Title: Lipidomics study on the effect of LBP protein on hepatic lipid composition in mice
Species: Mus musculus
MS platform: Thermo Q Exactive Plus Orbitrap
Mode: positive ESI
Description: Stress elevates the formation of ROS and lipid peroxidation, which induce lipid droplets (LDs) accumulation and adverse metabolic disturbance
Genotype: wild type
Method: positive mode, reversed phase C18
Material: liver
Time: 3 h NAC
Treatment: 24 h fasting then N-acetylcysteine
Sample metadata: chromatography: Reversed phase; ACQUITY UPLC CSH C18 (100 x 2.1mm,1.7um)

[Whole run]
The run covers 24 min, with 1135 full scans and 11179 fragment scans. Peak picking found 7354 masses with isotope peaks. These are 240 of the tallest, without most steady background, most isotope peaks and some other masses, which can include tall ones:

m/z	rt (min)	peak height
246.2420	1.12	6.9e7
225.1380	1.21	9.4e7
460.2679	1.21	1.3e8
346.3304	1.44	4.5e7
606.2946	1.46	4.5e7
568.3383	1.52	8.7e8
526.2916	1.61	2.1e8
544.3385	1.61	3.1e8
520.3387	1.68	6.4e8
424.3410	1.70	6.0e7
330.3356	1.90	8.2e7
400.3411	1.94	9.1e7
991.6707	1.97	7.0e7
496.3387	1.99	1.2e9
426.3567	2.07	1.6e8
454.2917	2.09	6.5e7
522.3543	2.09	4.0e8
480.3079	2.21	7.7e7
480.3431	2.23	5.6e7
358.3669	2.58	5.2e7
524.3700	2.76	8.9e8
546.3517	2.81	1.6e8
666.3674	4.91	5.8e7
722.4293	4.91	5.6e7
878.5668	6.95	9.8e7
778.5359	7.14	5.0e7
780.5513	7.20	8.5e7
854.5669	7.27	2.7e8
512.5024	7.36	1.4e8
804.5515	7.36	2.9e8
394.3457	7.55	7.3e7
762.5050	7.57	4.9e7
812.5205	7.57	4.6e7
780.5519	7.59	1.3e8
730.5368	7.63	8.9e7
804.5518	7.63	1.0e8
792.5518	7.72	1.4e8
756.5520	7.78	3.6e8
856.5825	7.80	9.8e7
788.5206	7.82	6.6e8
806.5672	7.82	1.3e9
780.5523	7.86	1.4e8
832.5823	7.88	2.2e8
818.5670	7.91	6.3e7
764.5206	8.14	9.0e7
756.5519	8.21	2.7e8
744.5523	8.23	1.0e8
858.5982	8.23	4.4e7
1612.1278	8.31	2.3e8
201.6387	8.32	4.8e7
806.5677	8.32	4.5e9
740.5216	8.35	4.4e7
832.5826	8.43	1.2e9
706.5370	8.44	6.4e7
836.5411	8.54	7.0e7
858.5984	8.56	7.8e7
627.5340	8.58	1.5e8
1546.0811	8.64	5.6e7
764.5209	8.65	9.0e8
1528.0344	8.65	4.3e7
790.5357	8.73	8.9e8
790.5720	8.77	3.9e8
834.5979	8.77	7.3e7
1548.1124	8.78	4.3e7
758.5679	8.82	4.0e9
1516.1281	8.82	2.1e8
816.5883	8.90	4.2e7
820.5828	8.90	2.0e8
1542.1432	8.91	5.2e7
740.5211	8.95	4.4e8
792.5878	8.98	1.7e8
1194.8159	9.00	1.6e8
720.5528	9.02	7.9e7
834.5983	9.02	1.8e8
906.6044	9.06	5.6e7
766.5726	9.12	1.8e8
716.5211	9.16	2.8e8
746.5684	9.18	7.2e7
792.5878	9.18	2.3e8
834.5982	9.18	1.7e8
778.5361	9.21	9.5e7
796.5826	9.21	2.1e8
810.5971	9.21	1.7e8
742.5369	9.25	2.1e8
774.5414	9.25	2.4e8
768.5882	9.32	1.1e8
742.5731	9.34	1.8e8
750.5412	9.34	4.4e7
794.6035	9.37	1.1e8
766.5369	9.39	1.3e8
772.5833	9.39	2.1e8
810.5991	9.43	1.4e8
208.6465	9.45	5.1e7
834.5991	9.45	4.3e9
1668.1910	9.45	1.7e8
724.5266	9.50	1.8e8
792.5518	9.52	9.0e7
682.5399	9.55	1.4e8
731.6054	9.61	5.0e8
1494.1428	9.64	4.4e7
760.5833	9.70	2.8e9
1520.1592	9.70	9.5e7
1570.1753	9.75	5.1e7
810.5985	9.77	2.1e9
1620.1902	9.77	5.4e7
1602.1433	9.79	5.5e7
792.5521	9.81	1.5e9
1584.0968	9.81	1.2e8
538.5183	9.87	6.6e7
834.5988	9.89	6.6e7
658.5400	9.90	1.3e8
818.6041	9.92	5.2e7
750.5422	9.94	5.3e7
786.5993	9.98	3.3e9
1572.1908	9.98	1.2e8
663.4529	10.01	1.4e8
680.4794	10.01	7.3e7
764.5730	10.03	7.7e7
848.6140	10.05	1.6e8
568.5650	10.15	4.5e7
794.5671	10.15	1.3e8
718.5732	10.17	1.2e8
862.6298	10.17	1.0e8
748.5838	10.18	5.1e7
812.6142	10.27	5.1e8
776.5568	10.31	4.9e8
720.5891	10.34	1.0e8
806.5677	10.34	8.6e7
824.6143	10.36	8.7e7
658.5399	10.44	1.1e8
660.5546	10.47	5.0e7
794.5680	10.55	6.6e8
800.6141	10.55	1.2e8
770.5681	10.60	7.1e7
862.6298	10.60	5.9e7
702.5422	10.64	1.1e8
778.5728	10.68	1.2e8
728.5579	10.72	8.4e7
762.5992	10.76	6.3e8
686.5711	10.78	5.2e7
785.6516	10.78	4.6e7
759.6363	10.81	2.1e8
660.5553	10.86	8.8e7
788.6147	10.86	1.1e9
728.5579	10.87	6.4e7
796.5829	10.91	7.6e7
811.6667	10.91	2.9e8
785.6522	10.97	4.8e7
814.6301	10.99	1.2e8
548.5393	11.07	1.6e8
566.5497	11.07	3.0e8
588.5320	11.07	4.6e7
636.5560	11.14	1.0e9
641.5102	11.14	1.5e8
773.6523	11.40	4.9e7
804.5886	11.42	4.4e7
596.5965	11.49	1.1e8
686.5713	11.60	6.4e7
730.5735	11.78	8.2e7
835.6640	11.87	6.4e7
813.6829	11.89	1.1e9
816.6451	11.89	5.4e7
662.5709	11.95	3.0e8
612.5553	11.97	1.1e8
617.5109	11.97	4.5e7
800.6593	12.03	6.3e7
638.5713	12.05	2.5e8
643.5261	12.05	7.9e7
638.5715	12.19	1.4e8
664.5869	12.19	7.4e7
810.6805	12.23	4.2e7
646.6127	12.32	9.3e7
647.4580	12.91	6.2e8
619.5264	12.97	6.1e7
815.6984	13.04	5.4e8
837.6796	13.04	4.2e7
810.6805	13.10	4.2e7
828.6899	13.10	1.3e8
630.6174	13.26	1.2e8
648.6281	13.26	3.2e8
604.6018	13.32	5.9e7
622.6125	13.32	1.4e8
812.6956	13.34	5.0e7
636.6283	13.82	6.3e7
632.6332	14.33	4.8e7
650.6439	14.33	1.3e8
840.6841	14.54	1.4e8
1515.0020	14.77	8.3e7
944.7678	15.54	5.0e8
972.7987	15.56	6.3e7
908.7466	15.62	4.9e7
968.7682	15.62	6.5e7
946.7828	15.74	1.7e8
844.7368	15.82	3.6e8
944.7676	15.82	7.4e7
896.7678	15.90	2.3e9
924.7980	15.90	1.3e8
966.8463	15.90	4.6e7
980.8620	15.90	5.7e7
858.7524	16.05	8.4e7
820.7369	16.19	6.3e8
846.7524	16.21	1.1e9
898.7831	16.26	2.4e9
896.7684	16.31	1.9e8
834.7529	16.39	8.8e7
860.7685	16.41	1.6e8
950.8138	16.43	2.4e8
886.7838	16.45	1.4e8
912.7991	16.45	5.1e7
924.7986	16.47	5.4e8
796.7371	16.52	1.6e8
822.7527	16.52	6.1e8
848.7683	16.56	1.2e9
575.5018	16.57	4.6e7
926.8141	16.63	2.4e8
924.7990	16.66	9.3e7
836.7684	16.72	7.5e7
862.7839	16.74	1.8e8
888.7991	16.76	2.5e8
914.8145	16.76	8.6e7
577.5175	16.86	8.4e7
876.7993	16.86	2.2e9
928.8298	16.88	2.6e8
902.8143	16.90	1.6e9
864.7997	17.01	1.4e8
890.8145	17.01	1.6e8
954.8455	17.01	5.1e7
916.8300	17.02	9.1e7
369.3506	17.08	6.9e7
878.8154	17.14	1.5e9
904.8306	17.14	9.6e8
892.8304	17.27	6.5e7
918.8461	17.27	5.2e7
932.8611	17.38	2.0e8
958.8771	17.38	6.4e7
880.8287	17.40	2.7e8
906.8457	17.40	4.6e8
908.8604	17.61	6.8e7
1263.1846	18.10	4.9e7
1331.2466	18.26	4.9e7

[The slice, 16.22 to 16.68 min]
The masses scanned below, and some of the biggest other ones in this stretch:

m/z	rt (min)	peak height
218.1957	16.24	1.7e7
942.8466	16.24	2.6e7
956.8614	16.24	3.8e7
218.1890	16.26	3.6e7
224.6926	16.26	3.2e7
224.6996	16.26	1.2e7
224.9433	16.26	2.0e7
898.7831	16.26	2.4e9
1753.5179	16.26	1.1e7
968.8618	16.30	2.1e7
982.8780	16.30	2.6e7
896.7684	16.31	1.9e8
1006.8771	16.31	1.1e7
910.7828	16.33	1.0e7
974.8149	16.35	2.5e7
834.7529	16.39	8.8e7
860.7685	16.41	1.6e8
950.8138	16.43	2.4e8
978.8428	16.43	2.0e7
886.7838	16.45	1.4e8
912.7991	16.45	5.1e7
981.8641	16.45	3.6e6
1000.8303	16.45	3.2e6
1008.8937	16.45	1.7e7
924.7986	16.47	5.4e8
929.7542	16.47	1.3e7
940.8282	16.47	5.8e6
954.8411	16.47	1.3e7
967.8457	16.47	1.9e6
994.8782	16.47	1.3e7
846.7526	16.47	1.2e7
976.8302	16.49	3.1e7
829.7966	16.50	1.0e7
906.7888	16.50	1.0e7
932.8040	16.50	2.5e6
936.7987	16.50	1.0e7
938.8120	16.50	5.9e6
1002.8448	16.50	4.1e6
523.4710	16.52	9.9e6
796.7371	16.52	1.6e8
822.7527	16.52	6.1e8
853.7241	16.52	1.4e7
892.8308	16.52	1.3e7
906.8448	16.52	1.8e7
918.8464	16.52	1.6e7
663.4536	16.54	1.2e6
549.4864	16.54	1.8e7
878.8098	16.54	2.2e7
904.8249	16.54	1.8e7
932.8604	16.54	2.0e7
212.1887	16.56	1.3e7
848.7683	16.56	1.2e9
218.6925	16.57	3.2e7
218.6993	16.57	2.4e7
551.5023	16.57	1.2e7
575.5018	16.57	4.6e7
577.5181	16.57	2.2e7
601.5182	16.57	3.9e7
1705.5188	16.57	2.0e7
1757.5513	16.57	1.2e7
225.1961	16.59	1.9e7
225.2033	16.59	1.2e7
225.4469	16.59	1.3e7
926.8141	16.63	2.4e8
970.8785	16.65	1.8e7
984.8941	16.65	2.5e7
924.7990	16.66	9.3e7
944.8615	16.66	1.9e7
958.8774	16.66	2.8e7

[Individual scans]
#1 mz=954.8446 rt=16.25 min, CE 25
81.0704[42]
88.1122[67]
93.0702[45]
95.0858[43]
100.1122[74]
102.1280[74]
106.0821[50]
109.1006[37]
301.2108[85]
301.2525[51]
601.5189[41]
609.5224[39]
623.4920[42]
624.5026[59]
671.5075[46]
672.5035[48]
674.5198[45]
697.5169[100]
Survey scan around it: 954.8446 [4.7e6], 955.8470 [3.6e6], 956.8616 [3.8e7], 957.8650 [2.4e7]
Tentative composition C61H112NO6+. (p = 0.76). Likely class: Glycerolipids.
Annotated peaks: 81.0704 C6H9+ | 93.0702 C7H9+ | 95.0858 C7H11+ | 109.1006 C8H13+ | 301.2525 C21H33O+ | 601.5189 C39H69O4+ | 609.5224 C41H69O3+

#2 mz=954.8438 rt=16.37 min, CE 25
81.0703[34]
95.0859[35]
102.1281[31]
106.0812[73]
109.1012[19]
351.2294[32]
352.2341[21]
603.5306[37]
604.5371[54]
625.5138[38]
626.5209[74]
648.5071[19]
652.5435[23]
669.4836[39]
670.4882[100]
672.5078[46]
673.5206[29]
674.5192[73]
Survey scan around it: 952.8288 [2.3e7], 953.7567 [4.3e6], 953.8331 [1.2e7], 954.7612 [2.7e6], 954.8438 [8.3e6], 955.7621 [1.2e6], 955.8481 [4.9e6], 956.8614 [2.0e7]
Tentative composition C61H112NO6+. This scan alone may not settle the call.

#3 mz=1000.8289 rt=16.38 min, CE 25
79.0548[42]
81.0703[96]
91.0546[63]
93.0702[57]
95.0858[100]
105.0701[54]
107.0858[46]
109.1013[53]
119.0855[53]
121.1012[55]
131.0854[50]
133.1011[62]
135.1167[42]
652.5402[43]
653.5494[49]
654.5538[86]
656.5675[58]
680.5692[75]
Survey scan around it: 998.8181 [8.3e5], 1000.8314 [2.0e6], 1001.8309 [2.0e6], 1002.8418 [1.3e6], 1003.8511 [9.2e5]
The ion is C65H110NO6+. (p = 0.98). Likely class: Glycerolipids.
Annotated peaks: 79.0548 C6H7+ | 81.0703 C6H9+ | 91.0546 C7H7+ | 93.0702 C7H9+ | 95.0858 C7H11+ | 105.0701 C8H9+ | 107.0858 C8H11+ | 109.1013 C8H13+ | 119.0855 C9H11+ | 121.1012 C9H13+ | 131.0854 C10H11+ | 133.1011 C10H13+ | 135.1167 C10H15+ | 653.5494 C43H73O4+

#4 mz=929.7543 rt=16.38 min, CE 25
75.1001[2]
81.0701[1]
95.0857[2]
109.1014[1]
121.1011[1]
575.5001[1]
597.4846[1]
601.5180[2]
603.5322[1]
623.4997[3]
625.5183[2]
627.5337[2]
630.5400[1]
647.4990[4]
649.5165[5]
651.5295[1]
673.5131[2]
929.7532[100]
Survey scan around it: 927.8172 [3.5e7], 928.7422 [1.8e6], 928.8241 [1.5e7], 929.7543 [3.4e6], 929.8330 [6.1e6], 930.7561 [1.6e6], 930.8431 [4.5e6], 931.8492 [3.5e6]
Tentative composition C59H102NaO6+.
Annotated peaks: 81.0701 C6H9+ | 95.0857 C7H11+ | 109.1014 C8H13+ | 121.1011 C9H13+ | 575.5001 C35H68NaO4+ | 597.4846 C37H66NaO4+ | 603.5322 C37H72NaO4+ | 623.4997 C39H68NaO4+ | 630.5400 C44H70O2+• | 649.5165 C41H70NaO4+ | 929.7532 C59H102NaO6+ (precursor)

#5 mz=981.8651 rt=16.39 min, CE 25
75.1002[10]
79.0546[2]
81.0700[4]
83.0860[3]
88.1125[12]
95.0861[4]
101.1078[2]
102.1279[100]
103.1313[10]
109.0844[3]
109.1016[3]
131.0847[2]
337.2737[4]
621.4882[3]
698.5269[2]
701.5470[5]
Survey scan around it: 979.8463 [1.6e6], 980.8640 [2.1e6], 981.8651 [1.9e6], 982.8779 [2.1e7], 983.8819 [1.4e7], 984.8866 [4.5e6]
Tentative composition C63H114NO6+. (p = 0.85) Likely class: Glycerolipids. The selected precursor is its M+1 isotope peak.

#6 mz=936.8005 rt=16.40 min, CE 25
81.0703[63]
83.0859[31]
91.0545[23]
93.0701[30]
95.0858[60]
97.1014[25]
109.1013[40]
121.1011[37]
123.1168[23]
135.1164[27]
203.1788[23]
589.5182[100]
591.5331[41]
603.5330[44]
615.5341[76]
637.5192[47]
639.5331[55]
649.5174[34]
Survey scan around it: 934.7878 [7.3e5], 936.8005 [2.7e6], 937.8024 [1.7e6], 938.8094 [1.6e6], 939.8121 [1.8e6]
Tentative composition C60H106NO6+.
Annotated peaks: 81.0703 C6H9+ | 83.0859 C6H11+ | 91.0545 C7H7+ | 93.0701 C7H9+ | 95.0858 C7H11+ | 97.1014 C7H13+ | 109.1013 C8H13+ | 121.1011 C9H13+ | 123.1168 C9H15+ | 135.1164 C10H15+ | 203.1788 C15H23+ | 589.5182 C38H69O4+ | 591.5331 C38H71O4+ | 603.5330 C39H71O4+ | 615.5341 C40H71O4+ | 637.5192 C42H69O4+ | 639.5331 C42H71O4+ | 649.5174 C43H69O4+

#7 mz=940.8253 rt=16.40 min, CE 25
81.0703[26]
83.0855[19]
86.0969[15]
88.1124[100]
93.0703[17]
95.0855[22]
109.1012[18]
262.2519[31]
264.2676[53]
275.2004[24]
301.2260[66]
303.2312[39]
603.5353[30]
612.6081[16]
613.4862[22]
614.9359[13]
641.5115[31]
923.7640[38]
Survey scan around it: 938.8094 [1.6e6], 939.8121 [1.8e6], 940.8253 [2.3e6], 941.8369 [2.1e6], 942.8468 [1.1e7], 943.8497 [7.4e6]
Small ions: 109.1012 C8H13+, 95.0855 C7H11+, 93.0703 C7H9+, 88.1124 C5H14N+, 86.0969 C5H12N+, 83.0855 C6H11+, 81.0703 C6H9+. Formula: undetermined. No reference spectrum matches.

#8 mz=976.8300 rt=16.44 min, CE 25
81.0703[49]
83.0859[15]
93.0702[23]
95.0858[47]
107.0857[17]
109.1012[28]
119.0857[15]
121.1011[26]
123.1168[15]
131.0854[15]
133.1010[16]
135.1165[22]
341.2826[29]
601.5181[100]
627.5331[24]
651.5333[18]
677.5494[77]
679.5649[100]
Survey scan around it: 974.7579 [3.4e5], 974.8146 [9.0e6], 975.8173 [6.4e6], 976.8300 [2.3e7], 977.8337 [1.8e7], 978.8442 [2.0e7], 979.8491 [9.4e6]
Lipid: TG 60:8 (C63H106O6, [M+NH4]+).
Annotated peaks: 81.0703 C6H9+ | 83.0859 C6H11+ | 93.0702 C7H9+ | 95.0858 C7H11+ | 107.0857 C8H11+ | 109.1012 C8H13+ | 119.0857 C9H11+ | 121.1011 C9H13+ | 123.1168 C9H15+ | 131.0854 C10H11+ | 133.1010 C10H13+ | 135.1165 C10H15+ | 601.5181 C39H69O4+ | 627.5331 C41H71O4+ | 651.5333 C43H71O4+ | 677.5494 C45H73O4+ | 679.5649 C45H75O4+

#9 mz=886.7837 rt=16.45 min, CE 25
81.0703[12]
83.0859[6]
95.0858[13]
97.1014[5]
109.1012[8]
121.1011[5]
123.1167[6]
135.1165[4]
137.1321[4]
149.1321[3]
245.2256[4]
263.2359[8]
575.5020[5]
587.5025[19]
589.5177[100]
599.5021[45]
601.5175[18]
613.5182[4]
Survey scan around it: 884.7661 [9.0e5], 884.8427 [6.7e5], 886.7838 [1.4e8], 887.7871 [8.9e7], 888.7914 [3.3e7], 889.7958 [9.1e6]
[M+NH4]+ of TG 53:4, C56H100O6 (rule-based lipid annotation).
Annotated peaks: 81.0703 C6H9+ | 83.0859 C6H11+ | 95.0858 C7H11+ | 97.1014 C7H13+ | 109.1012 C8H13+ | 121.1011 C9H13+ | 123.1167 C9H15+ | 575.5020 C37H67O4+ | 587.5025 C38H67O4+ | 589.5177 C38H69O4+ | 599.5021 C39H67O4+ | 601.5175 C39H69O4+

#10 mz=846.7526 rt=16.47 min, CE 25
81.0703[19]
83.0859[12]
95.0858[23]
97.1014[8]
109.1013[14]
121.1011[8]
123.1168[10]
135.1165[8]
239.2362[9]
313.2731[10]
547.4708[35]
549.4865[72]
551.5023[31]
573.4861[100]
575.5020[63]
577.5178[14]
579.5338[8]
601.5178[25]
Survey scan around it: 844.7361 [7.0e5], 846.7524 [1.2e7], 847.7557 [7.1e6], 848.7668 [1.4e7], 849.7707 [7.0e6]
Lipid: TG 50:3 (C53H96O6, [M+NH4]+).
Annotated peaks: 81.0703 C6H9+ | 83.0859 C6H11+ | 95.0858 C7H11+ | 97.1014 C7H13+ | 109.1013 C8H13+ | 121.1011 C9H13+ | 123.1168 C9H15+ | 135.1165 C10H15+ | 313.2731 C19H37O3+ | 547.4708 C35H63O4+ | 549.4865 C35H65O4+ | 551.5023 C35H67O4+ | 573.4861 C37H65O4+ | 575.5020 C37H67O4+ | 577.5178 C37H69O4+ | 579.5338 C37H71O4+ | 601.5178 C39H69O4+

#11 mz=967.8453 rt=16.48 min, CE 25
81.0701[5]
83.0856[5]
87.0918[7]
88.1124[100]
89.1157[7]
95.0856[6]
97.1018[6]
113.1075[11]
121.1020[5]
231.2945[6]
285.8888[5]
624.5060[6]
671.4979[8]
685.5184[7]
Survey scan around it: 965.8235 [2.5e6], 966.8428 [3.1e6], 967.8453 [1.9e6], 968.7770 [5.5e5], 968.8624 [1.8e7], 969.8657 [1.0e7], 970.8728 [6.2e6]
The ion is C61H111N2O6+. Another ion of the same compound would help confirm this. (p = 0.91).
Annotated peaks: 81.0701 C6H9+ | 83.0856 C6H11+ | 87.0918 C4H11N2+ | 88.1124 C5H14N+ | 95.0856 C7H11+ | 97.1018 C7H13+ | 113.1075 C6H13N2+ | 121.1020 C9H13+ | 671.4979 C40H67N2O6+ | 685.5184 C41H69N2O6+

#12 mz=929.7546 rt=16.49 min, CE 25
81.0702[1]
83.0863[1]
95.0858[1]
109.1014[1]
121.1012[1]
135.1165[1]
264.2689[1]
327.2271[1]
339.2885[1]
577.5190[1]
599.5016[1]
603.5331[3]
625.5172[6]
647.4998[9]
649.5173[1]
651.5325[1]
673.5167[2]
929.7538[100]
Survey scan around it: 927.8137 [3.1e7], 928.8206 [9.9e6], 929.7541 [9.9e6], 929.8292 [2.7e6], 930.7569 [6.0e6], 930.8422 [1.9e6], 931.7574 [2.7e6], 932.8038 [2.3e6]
Tentative composition C59H102NaO6+.
Annotated peaks: 81.0702 C6H9+ | 83.0863 C6H11+ | 95.0858 C7H11+ | 109.1014 C8H13+ | 121.1012 C9H13+ | 135.1165 C10H15+ | 599.5016 C37H68NaO4+ | 625.5172 C39H70NaO4+ | 647.4998 C41H68NaO4+ | 651.5325 C41H72NaO4+ | 673.5167 C43H70NaO4+ | 929.7538 C59H102NaO6+ (precursor)

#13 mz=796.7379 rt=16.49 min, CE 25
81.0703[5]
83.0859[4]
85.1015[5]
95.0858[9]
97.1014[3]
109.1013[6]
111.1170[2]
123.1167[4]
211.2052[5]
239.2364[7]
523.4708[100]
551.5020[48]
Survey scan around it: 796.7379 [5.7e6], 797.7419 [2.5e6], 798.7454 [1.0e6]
Level 3: TG 46:0 | C49H94O6 | [M+NH4]+.
Annotated peaks: 81.0703 C6H9+ | 83.0859 C6H11+ | 85.1015 C6H13+ | 95.0858 C7H11+ | 109.1013 C8H13+ | 211.2052 C14H27O+ | 239.2364 C16H31O+ | 523.4708 C33H63O4+ | 551.5020 C35H67O4+

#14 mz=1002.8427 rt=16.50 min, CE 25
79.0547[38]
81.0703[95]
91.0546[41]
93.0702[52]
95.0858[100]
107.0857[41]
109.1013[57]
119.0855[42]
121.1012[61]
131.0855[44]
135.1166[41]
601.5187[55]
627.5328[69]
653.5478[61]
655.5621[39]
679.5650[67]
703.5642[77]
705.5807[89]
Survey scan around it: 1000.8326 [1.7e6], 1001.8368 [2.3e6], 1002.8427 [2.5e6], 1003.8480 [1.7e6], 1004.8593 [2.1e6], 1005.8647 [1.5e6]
The ion is C65H112NO6+. (p = 0.99). Likely class: Glycerolipids.
Annotated peaks: 79.0547 C6H7+ | 81.0703 C6H9+ | 91.0546 C7H7+ | 93.0702 C7H9+ | 95.0858 C7H11+ | 107.0857 C8H11+ | 109.1013 C8H13+ | 119.0855 C9H11+ | 121.1012 C9H13+ | 131.0855 C10H11+ | 135.1166 C10H15+ | 601.5187 C39H69O4+ | 679.5650 C45H75O4+ | 703.5642 C47H75O4+ | 705.5807 C47H77O4+

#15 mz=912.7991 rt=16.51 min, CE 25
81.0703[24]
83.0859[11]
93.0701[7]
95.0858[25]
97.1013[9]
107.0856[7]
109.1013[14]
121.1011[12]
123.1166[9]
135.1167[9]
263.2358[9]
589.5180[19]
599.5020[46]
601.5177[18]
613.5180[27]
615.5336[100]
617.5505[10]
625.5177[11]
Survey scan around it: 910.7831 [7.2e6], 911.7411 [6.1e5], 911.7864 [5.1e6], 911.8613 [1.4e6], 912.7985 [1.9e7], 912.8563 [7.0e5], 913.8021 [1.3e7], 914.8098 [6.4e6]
triacylglycerol; TG 55:5; C58H102O6; [M+NH4]+.
Annotated peaks: 81.0703 C6H9+ | 83.0859 C6H11+ | 93.0701 C7H9+ | 95.0858 C7H11+ | 97.1013 C7H13+ | 107.0856 C8H11+ | 109.1013 C8H13+ | 121.1011 C9H13+ | 123.1166 C9H15+ | 135.1167 C10H15+ | 589.5180 C38H69O4+ | 599.5020 C39H67O4+ | 601.5177 C39H69O4+ | 613.5180 C40H69O4+ | 615.5336 C40H71O4+ | 617.5505 C40H73O4+ | 625.5177 C41H69O4+

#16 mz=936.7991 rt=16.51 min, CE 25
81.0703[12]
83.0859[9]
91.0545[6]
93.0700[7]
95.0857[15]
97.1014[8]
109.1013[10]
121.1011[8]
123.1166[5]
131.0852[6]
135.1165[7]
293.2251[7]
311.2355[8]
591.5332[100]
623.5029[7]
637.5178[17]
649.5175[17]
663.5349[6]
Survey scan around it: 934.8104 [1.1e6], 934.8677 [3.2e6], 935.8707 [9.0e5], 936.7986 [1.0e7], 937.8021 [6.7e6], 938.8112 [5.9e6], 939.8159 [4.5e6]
Level 3: TG 57:7 | C60H102O6 | [M+NH4]+.
Annotated peaks: 81.0703 C6H9+ | 83.0859 C6H11+ | 91.0545 C7H7+ | 93.0700 C7H9+ | 95.0857 C7H11+ | 97.1014 C7H13+ | 109.1013 C8H13+ | 121.1011 C9H13+ | 123.1166 C9H15+ | 131.0852 C10H11+ | 135.1165 C10H15+ | 591.5332 C38H71O4+ | 623.5029 C41H67O4+ | 637.5178 C42H69O4+ | 649.5175 C43H69O4+ | 663.5349 C44H71O4+

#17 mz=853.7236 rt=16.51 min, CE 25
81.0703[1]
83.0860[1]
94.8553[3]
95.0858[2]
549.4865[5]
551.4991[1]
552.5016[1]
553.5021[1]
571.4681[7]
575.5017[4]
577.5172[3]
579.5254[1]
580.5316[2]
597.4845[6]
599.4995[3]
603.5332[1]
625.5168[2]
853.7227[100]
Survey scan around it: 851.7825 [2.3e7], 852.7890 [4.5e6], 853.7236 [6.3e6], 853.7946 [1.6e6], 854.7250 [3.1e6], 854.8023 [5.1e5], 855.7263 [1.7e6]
Ion C53H98NaO6+, likely [M+Na]+ of C53H98O6; structure open. (p = 0.96). Likely class: Glycerolipids.
Annotated peaks: 81.0703 C6H9+ | 83.0860 C6H11+ | 95.0858 C7H11+ | 571.4681 C35H64NaO4+ | 575.5017 C35H68NaO4+ | 577.5172 C35H70NaO4+ | 597.4845 C37H66NaO4+ | 599.4995 C37H68NaO4+ | 625.5168 C39H70NaO4+ | 853.7227 C53H98NaO6+ (precursor)

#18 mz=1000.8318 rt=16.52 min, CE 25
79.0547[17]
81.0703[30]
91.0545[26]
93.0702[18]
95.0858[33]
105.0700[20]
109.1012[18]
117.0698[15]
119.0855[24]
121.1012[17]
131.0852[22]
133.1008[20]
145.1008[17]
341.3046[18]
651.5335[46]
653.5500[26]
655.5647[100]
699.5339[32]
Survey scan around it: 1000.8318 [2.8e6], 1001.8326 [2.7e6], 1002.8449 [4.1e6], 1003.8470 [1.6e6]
Tentative composition C65H110NO6+.
Annotated peaks: 79.0547 C6H7+ | 81.0703 C6H9+ | 91.0545 C7H7+ | 93.0702 C7H9+ | 95.0858 C7H11+ | 105.0700 C8H9+ | 109.1012 C8H13+ | 117.0698 C9H9+ | 119.0855 C9H11+ | 121.1012 C9H13+ | 131.0852 C10H11+ | 133.1008 C10H13+ | 145.1008 C11H13+ | 341.3046 C21H41O3+ | 651.5335 C43H71O4+ | 653.5500 C43H73O4+ | 655.5647 C43H75O4+ | 699.5339 C47H71O4+

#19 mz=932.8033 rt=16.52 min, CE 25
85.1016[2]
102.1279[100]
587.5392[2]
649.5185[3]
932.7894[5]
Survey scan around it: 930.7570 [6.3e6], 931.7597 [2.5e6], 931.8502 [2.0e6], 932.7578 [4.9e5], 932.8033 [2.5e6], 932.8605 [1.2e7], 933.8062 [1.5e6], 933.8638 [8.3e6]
The ion is C61H106NO5+. Another ion of the same compound would help confirm this. (p = 0.90).
Annotated peaks: 102.1279 C6H16N+

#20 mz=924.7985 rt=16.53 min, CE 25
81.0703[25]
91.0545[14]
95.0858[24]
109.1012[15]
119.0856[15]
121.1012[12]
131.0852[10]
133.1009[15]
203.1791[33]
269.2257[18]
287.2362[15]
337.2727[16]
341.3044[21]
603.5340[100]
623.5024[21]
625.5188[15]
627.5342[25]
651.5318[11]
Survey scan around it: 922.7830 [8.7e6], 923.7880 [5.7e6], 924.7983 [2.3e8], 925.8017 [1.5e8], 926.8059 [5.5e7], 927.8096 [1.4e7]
[M+NH4]+ of TG 56:6, C59H102O6 (rule-based lipid annotation).
Annotated peaks: 81.0703 C6H9+ | 91.0545 C7H7+ | 95.0858 C7H11+ | 109.1012 C8H13+ | 119.0856 C9H11+ | 121.1012 C9H13+ | 131.0852 C10H11+ | 133.1009 C10H13+ | 203.1791 C15H23+ | 269.2257 C20H29+ | 287.2362 C20H31O+ | 341.3044 C21H41O3+ | 603.5340 C39H71O4+ | 623.5024 C41H67O4+ | 625.5188 C41H69O4+ | 627.5342 C41H71O4+

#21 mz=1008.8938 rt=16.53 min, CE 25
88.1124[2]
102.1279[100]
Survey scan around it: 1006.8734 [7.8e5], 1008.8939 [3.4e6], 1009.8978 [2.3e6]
The ion is C65H118NO6+. (p = 0.95) Likely class: Glycerolipids.

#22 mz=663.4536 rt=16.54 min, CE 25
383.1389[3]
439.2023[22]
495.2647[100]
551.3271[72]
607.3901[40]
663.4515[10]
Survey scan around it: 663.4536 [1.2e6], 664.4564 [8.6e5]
Tris(2,4-di-tert-butylphenyl)phosphate, C42H63O4P, [M+H]+, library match (level 2). SMILES CC(C)(C)c1ccc(OP(=O)(Oc2ccc(C(C)(C)C)cc2C(C)(C)C)Oc2ccc(C(C)(C)C)cc2C(C)(C)C)c(C(C)(C)C)c1. Compound class: Organic phosphoric acids and derivatives.
Annotated peaks: 439.2023 C26H32O4P+ | 495.2647 C30H40O4P+ | 551.3271 C34H48O4P+ | 607.3901 C38H56O4P+ (loss of C4H8) | 663.4515 C42H64O4P+ (precursor)

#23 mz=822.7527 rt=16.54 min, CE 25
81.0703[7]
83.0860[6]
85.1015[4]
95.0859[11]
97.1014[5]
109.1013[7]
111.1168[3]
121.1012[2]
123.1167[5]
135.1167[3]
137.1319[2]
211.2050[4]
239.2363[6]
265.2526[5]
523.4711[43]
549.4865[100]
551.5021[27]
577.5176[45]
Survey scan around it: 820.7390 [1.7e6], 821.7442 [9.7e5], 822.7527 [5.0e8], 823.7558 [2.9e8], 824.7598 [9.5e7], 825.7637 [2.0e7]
Lipid: TG 48:1 (C51H96O6, [M+NH4]+).
Annotated peaks: 81.0703 C6H9+ | 83.0860 C6H11+ | 85.1015 C6H13+ | 95.0859 C7H11+ | 97.1014 C7H13+ | 109.1013 C8H13+ | 123.1167 C9H15+ | 239.2363 C16H31O+ | 265.2526 C18H33O+ | 523.4711 C33H63O4+ | 549.4865 C35H65O4+ | 551.5021 C35H67O4+ | 577.5176 C37H69O4+

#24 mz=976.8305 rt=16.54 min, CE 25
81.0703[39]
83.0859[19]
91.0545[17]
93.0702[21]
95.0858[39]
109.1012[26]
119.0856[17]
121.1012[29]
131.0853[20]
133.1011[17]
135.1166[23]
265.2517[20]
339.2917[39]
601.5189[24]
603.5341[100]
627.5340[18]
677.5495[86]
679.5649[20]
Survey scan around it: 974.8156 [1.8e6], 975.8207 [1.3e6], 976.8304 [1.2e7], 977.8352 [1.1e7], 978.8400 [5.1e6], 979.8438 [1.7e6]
The ion is C63H110NO6+. (p = 0.99). Likely class: Glycerolipids.
Annotated peaks: 81.0703 C6H9+ | 83.0859 C6H11+ | 91.0545 C7H7+ | 93.0702 C7H9+ | 95.0858 C7H11+ | 109.1012 C8H13+ | 119.0856 C9H11+ | 121.1012 C9H13+ | 131.0853 C10H11+ | 133.1011 C10H13+ | 135.1166 C10H15+ | 339.2917 C24H37N+• | 601.5189 C39H69O4+ | 603.5341 C39H71O4+ | 627.5340 C41H71O4+ | 677.5495 C45H73O4+ | 679.5649 C45H75O4+

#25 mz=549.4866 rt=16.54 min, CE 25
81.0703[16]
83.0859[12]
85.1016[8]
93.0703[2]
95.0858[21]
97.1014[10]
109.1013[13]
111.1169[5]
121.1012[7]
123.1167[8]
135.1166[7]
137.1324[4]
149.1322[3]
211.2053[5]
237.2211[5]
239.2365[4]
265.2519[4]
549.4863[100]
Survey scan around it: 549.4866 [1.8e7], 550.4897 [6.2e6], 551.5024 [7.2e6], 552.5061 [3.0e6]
Comes out with scan 23, which has this ion among its fragments, so it may be a piece formed before the scan. Without that clue: The ion is C35H65O4+. (p = 1.00). Likely class: Glycerolipids.
Annotated peaks: 81.0703 C6H9+ | 83.0859 C6H11+ | 85.1016 C6H13+ | 93.0703 C7H9+ | 95.0858 C7H11+ | 97.1014 C7H13+ | 109.1013 C8H13+ | 111.1169 C8H15+ | 121.1012 C9H13+ | 123.1167 C9H15+ | 135.1166 C10H15+ | 137.1324 C10H17+ | 149.1322 C11H17+ | 211.2053 C14H27O+ | 237.2211 C16H29O+ | 239.2365 C16H31O+ | 265.2519 C18H33O+ | 549.4863 C35H65O4+ (precursor)

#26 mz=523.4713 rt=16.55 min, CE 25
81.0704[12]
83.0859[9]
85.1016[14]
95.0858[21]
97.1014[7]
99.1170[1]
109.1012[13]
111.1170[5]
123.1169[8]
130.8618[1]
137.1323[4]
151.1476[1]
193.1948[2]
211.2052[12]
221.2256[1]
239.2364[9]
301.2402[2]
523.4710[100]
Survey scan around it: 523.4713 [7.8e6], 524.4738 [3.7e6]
Elutes with scan 13, which has this ion among its fragments, so it may be a piece broken off in the ion source. Going by this scan only: Tentative composition C33H63O4+. (p = 0.66).
Annotated peaks: 81.0704 C6H9+ | 83.0859 C6H11+ | 85.1016 C6H13+ | 95.0858 C7H11+ | 97.1014 C7H13+ | 99.1170 C7H15+ | 109.1012 C8H13+ | 111.1170 C8H15+ | 123.1169 C9H15+ | 137.1323 C10H17+ | 151.1476 C11H19+ | 193.1948 C14H25+ | 211.2052 C14H27O+ | 239.2364 C16H31O+ | 523.4710 C33H63O4+ (precursor)

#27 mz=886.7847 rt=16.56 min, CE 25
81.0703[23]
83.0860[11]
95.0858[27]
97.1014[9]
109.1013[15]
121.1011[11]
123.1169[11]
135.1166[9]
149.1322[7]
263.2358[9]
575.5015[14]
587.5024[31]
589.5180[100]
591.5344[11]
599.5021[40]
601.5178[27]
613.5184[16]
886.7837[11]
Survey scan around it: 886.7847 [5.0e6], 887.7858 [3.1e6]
[M+NH4]+ of TG 53:4, C56H100O6 (rule-based lipid annotation).
Annotated peaks: 81.0703 C6H9+ | 83.0860 C6H11+ | 95.0858 C7H11+ | 97.1014 C7H13+ | 109.1013 C8H13+ | 121.1011 C9H13+ | 123.1169 C9H15+ | 135.1166 C10H15+ | 149.1322 C11H17+ | 587.5024 C38H67O4+ | 589.5180 C38H69O4+ | 591.5344 C38H71O4+ | 599.5021 C39H67O4+ | 601.5178 C39H69O4+ | 613.5184 C40H69O4+ | 886.7837 C56H104NO6+ (precursor)

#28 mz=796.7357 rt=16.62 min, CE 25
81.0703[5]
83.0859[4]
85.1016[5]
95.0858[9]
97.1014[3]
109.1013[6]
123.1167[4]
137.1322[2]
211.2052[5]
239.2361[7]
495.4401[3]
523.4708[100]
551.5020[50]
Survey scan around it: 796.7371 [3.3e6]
Level 3: TG 46:0 | C49H94O6 | [M+NH4]+.
Annotated peaks: 81.0703 C6H9+ | 85.1016 C6H13+ | 95.0858 C7H11+ | 109.1013 C8H13+ | 211.2052 C14H27O+ | 523.4708 C33H63O4+ | 551.5020 C35H67O4+

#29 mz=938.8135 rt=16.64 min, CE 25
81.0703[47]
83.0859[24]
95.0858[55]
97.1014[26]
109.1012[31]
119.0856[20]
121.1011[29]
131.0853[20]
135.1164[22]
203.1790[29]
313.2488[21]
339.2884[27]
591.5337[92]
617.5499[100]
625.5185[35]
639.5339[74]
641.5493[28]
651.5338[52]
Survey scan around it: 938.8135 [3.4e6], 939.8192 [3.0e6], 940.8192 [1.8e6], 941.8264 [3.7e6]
Lipid: TG 57:6 (C60H104O6, [M+NH4]+).
Annotated peaks: 81.0703 C6H9+ | 83.0859 C6H11+ | 95.0858 C7H11+ | 97.1014 C7H13+ | 109.1012 C8H13+ | 119.0856 C9H11+ | 121.1011 C9H13+ | 131.0853 C10H11+ | 135.1164 C10H15+ | 203.1790 C15H23+ | 339.2884 C21H39O3+ | 591.5337 C38H71O4+ | 617.5499 C40H73O4+ | 625.5185 C41H69O4+ | 639.5339 C42H71O4+ | 641.5493 C42H73O4+ | 651.5338 C43H71O4+

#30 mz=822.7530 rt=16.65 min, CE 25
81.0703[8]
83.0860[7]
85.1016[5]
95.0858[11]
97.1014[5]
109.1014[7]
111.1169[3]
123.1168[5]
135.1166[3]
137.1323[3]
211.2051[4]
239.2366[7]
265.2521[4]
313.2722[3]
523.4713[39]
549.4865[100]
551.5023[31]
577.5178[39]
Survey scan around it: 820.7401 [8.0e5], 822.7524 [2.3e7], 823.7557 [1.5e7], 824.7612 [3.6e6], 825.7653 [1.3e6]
Lipid: TG 48:1 (C51H96O6, [M+NH4]+).
Annotated peaks: 81.0703 C6H9+ | 83.0860 C6H11+ | 85.1016 C6H13+ | 95.0858 C7H11+ | 97.1014 C7H13+ | 109.1014 C8H13+ | 123.1168 C9H15+ | 211.2051 C14H27O+ | 239.2366 C16H31O+ | 523.4713 C33H63O4+ | 549.4865 C35H65O4+ | 551.5023 C35H67O4+ | 577.5178 C37H69O4+

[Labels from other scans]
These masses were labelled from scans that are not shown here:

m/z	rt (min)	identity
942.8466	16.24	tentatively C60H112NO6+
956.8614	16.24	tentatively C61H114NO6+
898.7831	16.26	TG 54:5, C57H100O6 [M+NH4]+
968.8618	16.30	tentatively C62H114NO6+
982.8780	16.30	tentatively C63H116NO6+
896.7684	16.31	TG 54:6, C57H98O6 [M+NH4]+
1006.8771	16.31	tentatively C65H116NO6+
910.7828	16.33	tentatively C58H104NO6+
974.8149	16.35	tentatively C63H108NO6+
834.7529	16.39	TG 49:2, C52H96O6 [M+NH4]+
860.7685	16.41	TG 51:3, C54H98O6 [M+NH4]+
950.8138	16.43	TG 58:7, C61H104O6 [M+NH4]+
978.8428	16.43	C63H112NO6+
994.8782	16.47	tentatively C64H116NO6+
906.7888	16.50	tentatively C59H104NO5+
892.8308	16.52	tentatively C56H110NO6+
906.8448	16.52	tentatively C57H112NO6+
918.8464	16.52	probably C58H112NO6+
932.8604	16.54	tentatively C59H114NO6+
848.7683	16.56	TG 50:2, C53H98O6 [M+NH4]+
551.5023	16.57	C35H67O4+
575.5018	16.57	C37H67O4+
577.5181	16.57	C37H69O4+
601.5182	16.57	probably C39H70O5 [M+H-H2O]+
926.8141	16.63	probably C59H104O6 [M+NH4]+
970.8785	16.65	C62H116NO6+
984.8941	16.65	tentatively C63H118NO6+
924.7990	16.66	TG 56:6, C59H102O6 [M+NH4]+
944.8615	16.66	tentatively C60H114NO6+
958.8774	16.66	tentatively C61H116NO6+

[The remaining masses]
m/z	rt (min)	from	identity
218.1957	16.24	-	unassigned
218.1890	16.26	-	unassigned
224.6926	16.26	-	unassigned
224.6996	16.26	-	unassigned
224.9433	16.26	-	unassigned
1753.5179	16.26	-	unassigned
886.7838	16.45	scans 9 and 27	TG 53:4, C56H100O6 [M+NH4]+
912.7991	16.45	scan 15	TG 55:5, C58H102O6 [M+NH4]+
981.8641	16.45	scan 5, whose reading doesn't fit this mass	unassigned
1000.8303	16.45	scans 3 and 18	C65H110NO6+
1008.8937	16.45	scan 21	C65H118NO6+
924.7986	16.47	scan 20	TG 56:6, C59H102O6 [M+NH4]+
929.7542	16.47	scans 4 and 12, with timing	probably [M+Na]+ of the molecule that gives 924.7986 (TG 56:6)
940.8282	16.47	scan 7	unassigned
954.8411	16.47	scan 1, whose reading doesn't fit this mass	unassigned
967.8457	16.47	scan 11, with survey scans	probably an isotope peak of 966.8437, and not the ion that its scan alone suggests
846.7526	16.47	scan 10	TG 50:3, C53H96O6 [M+NH4]+
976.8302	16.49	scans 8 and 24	TG 60:8, C63H106O6 [M+NH4]+
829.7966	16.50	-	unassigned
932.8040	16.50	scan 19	probably C61H106NO5+
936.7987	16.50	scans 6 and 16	TG 57:7, C60H102O6 [M+NH4]+
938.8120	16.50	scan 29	TG 57:6, C60H104O6 [M+NH4]+
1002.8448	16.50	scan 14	C65H112NO6+
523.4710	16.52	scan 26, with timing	C33H63O4+, probably an in-source fragment of the molecule that gives 822.7527 (TG 48:1)
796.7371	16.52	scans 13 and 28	TG 46:0, C49H94O6 [M+NH4]+
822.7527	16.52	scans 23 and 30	TG 48:1, C51H96O6 [M+NH4]+
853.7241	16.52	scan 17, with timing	probably [M+Na]+ of the molecule that gives 848.7683 (TG 50:2)
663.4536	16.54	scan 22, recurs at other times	putatively Tris(2,4-di-tert-butylphenyl)phosphate, C42H63O4P [M+H]+, usually a lab contaminant (perhaps background, or a peak's tail)
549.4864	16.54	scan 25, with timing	C35H65O4+, probably an in-source fragment of the molecule that gives 822.7527 (TG 48:1)
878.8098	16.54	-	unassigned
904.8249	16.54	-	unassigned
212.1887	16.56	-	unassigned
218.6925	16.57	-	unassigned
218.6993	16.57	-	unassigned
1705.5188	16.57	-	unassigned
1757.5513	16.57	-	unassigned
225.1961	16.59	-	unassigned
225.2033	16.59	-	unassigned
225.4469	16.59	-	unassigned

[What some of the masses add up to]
- At 16.47 min, 2 masses probably come from one molecule, TG 56:6 (C59H102O6): 924.7986 [M+NH4]+ and 929.7542 [M+Na]+.
- At 16.52 min, 3 masses probably come from one molecule, TG 48:1 (C51H96O6): 822.7527 [M+NH4]+, 523.4710 fragment and 549.4864 fragment.
- At 16.56 min, 2 masses probably come from one molecule, TG 50:2 (C53H98O6): 848.7683 [M+NH4]+ and 853.7241 [M+Na]+.